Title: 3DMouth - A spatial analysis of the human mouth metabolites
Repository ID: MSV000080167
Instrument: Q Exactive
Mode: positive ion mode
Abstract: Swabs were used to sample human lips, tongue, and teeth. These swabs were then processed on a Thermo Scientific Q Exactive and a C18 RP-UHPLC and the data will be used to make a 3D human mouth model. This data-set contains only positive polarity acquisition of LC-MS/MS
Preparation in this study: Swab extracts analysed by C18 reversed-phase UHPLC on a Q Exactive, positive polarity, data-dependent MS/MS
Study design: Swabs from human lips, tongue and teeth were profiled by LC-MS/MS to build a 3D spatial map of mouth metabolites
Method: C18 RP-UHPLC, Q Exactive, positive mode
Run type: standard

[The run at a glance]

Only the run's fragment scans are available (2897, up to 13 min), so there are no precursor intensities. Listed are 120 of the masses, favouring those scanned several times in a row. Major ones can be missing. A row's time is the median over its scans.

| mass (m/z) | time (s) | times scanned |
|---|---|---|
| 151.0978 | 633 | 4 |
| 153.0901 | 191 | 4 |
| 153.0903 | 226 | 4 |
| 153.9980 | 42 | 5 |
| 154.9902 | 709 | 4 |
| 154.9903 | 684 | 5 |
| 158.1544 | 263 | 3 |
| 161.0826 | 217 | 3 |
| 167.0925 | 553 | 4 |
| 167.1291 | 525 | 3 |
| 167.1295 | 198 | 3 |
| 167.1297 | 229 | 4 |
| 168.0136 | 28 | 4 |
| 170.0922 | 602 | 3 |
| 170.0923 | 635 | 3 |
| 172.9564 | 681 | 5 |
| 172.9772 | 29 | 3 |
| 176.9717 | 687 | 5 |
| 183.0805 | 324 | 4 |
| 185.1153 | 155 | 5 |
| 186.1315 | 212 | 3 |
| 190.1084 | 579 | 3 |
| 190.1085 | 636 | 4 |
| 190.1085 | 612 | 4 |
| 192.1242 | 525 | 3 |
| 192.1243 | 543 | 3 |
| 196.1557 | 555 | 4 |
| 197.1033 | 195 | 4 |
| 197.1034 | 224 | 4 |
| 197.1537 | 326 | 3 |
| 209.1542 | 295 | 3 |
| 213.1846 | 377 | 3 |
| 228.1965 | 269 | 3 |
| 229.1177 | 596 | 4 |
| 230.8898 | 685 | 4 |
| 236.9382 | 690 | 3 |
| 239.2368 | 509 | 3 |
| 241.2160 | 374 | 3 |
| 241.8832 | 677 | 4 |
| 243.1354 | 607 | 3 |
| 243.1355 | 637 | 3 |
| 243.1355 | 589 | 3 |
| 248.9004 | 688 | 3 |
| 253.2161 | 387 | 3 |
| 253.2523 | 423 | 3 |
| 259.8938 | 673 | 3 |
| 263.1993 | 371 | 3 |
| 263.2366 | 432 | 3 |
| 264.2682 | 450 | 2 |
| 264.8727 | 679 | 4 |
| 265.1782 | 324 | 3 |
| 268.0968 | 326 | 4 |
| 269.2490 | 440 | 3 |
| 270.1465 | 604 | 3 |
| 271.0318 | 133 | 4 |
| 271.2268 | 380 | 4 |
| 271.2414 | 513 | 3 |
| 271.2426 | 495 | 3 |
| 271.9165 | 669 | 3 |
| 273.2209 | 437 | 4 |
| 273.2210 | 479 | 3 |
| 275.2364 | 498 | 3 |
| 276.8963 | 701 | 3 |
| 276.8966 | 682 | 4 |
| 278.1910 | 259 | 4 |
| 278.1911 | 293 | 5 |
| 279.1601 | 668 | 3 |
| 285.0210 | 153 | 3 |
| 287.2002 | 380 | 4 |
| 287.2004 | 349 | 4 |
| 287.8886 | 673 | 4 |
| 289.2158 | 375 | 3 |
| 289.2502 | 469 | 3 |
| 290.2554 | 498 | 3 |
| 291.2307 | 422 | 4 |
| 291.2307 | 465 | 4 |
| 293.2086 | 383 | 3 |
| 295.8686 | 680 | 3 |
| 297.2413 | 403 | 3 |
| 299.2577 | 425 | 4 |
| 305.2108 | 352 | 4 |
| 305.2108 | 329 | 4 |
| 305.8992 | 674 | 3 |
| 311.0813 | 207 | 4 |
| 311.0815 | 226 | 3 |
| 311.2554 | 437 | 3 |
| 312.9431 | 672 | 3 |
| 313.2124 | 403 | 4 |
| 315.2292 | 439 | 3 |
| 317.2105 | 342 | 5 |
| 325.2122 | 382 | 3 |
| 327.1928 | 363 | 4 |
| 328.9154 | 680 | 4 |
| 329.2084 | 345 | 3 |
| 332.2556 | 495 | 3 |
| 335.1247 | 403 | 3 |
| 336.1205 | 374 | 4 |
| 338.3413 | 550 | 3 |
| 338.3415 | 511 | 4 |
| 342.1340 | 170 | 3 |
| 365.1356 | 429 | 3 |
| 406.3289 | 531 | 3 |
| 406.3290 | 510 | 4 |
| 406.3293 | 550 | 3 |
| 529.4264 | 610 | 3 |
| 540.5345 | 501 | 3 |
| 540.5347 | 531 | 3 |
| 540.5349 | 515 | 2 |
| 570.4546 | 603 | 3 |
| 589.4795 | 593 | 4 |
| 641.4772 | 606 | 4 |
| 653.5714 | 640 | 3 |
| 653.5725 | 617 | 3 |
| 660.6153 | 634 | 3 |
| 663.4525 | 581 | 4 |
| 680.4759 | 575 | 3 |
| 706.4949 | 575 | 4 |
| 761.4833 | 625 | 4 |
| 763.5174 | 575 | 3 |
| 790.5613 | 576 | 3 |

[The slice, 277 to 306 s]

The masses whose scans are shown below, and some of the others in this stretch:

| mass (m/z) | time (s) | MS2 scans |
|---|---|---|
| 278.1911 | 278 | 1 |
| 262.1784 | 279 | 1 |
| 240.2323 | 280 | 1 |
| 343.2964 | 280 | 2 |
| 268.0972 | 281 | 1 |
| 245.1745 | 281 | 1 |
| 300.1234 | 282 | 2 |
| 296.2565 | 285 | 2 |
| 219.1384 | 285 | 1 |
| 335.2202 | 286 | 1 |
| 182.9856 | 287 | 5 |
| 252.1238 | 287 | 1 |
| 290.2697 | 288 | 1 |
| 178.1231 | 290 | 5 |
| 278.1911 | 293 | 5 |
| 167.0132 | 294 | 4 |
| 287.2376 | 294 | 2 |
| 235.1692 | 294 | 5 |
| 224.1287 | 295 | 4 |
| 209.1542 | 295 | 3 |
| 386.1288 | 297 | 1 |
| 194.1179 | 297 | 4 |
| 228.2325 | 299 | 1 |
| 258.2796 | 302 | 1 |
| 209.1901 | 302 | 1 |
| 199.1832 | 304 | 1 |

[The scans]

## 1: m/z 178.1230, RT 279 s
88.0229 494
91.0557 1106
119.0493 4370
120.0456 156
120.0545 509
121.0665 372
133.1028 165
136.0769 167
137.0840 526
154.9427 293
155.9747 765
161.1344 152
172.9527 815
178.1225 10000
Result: The ion is C11H16NO+. (p = 1.00).
Ranked candidates for C11H16NO [M]+:
  trimethyl(phenacyl)azanium, C[N+](C)(C)CC(=O)c1ccccc1 (0.15)
  [(E)-2-(4-hydroxyphenyl)ethenyl]-trimethylazanium, C[N+](C)(C)C=Cc1ccc(O)cc1 (0.05)
  trimethyl-(4-methylbenzoyl)azanium, Cc1ccc(C(=O)[N+](C)(C)C)cc1 (0.03)
  none of these (0.77)

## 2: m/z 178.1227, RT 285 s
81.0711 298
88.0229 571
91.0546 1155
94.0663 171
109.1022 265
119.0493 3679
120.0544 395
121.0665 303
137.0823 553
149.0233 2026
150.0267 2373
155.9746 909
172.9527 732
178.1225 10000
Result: Losses from the precursor: C3H9N to 119.0493. The ion is C11H16NO+.

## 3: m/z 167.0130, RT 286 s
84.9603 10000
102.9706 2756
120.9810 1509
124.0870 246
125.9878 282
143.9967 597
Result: Likely inorganic or metal-containing ion. (p = 0.80)

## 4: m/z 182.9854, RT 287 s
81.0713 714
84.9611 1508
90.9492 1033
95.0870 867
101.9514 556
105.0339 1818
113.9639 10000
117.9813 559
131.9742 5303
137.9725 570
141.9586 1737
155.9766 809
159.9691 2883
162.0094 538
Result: Likely inorganic or metal-containing ion. (p = 0.80)

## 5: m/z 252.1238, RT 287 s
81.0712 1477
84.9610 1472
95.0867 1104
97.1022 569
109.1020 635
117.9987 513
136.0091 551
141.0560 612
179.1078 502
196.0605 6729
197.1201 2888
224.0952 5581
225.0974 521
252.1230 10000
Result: Low-mass fragments fit 109.1020 C8H13+, 97.1022 C7H13+. Formula: undetermined. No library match.

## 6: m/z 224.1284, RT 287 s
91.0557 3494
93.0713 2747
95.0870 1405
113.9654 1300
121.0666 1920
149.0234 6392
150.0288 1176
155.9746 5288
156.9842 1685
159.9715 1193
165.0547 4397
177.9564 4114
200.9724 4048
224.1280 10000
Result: Losses from the precursor: C3H9N to 165.0547, C5H7NO3 to 95.0870. Tentative composition C12H18NO3+. Some main peaks are unassigned, so the spectrum may be mixed.

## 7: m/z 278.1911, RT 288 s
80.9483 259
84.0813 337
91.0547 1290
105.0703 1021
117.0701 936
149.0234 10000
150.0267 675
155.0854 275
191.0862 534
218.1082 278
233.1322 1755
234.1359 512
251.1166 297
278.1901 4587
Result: The ion is C20H24N+. Some main peaks are unassigned, so the spectrum may be mixed.

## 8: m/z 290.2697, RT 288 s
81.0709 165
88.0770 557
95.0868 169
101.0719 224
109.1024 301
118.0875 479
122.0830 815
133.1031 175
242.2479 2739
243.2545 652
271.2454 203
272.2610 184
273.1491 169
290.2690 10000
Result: Tentative formulas, best first: C16H36NO3+, score 0.10. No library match.

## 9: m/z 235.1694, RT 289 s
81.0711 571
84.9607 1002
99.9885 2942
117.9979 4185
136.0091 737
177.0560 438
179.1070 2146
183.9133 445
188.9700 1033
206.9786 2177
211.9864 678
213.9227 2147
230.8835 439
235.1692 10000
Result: Losses from the precursor: C4H8 to 179.1070. Tentative composition C15H23O2+. This spectrum alone may not be enough to confirm it.

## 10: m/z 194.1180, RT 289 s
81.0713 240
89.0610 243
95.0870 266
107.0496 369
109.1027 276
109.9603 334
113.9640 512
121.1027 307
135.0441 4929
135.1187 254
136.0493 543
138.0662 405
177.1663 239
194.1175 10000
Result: Losses from the precursor: C3H9N to 135.0441. The ion is C11H16NO2+. This scan alone may not settle the call. (p = 0.97)

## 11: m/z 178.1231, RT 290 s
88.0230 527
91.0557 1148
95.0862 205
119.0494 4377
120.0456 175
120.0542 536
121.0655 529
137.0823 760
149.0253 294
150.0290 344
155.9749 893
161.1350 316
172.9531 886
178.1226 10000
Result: The ion is C11H16NO+. (p = 1.00)

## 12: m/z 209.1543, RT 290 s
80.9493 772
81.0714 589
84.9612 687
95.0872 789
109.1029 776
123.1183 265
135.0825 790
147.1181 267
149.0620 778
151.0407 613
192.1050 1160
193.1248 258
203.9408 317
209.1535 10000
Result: Tentative composition C13H21O2+. This scan alone may not settle the call.

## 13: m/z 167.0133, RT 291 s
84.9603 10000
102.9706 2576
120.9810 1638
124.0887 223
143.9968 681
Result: Likely inorganic or metal-containing ion. (p = 0.80)

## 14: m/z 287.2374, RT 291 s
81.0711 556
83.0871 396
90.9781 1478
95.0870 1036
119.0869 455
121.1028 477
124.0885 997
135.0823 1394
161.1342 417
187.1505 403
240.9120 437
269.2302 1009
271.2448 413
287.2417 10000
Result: Formula: undetermined. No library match.

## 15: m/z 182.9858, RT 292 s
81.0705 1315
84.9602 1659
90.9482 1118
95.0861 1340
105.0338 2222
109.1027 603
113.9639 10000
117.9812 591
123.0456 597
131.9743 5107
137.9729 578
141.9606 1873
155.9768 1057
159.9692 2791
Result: Likely inorganic or metal-containing ion. (p = 0.80)

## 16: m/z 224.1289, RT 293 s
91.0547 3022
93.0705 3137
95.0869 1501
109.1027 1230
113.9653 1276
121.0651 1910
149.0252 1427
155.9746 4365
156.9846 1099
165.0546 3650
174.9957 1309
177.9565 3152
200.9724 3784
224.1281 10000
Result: Losses from the precursor: C5H7NO3 to 95.0869. Tentative composition C12H18NO3+.

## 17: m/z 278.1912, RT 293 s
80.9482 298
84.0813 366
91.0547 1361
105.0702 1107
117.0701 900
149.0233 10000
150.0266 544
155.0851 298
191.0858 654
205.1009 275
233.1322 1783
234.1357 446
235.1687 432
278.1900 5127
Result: The ion is C20H24N+. Some main peaks are unassigned, so the spectrum may be mixed.

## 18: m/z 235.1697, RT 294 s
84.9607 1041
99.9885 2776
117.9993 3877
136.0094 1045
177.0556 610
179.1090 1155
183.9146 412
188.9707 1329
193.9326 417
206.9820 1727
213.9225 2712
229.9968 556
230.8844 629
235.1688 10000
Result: Losses from the precursor: C4H8 to 179.1090. Formula: undetermined. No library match.

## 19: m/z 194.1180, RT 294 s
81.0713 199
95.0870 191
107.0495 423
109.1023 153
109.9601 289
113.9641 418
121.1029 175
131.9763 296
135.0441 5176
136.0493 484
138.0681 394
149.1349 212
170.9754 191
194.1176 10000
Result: The ion is C11H16NO2+. (p = 0.99)

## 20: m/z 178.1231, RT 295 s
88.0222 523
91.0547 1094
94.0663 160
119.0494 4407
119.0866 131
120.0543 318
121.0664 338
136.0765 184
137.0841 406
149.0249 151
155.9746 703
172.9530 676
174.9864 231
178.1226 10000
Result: Fragment formulas: 136.0765 C8H10NO+, 119.0494 C8H7O+, 91.0547 C7H7+. The ion is C11H16NO+. (p = 1.00)

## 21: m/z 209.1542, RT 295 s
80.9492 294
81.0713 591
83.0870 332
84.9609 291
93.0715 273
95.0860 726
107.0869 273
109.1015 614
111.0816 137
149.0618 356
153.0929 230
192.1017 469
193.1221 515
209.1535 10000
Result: The ion is C13H21O2+. (p = 0.94)

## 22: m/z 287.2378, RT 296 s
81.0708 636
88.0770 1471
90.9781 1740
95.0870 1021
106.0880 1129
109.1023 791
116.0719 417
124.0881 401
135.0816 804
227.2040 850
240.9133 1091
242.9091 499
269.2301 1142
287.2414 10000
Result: Low-mass fragments fit 135.0816 C9H11O+, 109.1023 C8H13+, 81.0708 C6H9+. Formula: undetermined. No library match.

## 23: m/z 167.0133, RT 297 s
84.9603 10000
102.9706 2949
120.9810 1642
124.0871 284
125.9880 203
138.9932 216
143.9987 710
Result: Likely inorganic or metal-containing ion. (p = 0.80)

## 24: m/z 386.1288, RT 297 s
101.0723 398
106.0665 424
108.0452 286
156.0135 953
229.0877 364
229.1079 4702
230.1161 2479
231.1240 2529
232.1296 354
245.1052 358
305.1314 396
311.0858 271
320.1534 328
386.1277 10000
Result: Fragment formulas: 231.1240 C12H15N4O+, 106.0665 C7H8N+. Ion C18H20N5O3S+, likely [M+H]+ of C18H19N5O3S; structure open.

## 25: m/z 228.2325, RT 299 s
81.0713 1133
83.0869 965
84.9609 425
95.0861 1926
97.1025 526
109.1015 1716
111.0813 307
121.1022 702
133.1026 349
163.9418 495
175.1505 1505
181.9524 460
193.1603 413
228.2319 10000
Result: Tentative composition C14H30NO+.

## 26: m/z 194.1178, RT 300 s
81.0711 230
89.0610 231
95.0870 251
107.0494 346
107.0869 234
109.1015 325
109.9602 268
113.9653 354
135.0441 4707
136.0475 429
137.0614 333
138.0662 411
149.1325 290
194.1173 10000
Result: Fragments: 135.0441 C8H7O2+, 109.1015 C8H13+, 107.0869 C8H11+, 107.0494 C7H7O+, 81.0711 C6H9+. The ion is C11H16NO2+. (p = 0.99)

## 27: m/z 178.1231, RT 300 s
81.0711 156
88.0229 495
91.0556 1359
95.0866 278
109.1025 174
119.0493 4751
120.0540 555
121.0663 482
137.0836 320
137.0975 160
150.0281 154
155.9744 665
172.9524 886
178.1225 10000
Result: The ion is C11H16NO+. (p = 1.00)

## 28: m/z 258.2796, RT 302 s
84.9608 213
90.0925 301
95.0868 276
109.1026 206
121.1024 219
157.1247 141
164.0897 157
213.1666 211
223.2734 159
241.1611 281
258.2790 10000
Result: Tentative composition C16H36NO+.

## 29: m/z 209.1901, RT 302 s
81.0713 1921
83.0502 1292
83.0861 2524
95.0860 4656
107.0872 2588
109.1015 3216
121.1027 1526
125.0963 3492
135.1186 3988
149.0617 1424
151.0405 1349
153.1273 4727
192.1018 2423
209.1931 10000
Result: Losses from the precursor: C4H8 to 153.1273. Low-mass fragments fit 125.0963 C8H13O+, 109.1015 C8H13+, 95.0860 C7H11+, 83.0861 C6H11+. Formula: undetermined. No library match.

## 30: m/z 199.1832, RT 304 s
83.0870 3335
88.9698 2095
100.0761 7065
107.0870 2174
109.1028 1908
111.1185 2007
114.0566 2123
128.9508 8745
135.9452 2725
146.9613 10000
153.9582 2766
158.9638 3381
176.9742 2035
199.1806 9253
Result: Formula: undetermined. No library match.

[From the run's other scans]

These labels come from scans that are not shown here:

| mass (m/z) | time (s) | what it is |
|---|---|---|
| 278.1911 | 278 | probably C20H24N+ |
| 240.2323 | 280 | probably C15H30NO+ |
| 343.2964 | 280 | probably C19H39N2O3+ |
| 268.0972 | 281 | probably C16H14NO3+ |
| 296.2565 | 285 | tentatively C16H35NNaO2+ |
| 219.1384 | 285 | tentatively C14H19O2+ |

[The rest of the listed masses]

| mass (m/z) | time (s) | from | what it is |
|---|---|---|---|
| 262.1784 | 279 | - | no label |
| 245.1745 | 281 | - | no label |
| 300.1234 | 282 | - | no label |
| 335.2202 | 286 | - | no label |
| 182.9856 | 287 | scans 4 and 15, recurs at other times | probably an inorganic or metal-containing ion (perhaps background, or a peak's tail) |
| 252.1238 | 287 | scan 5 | no label |
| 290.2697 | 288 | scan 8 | no label |
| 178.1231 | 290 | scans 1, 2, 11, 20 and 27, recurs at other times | C11H16NO+ (perhaps background, or a peak's tail) |
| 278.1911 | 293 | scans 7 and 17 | probably C20H24N+ (the spectrum may be mixed) |
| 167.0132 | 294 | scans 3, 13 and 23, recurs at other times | probably an inorganic or metal-containing ion (perhaps background, or a peak's tail) |
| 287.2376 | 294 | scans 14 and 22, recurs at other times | no label (perhaps background, or a peak's tail) |
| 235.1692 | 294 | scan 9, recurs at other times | tentatively C15H23O2+ (perhaps background, or a peak's tail) |
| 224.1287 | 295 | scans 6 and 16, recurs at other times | tentatively C12H18NO3+ (the spectrum may be mixed) (perhaps background, or a peak's tail) |
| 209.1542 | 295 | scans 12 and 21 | tentatively C13H21O2+ |
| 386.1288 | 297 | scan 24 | probably C18H19N5O3S [M+H]+ |
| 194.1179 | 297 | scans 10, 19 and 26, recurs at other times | probably C11H16NO2+ (perhaps background, or a peak's tail) |
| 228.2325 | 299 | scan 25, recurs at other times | tentatively C14H30NO+ (perhaps background, or a peak's tail) |
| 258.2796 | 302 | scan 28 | tentatively C16H36NO+ |
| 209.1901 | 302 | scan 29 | no label |
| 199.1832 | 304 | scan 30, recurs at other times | no label (perhaps background, or a peak's tail) |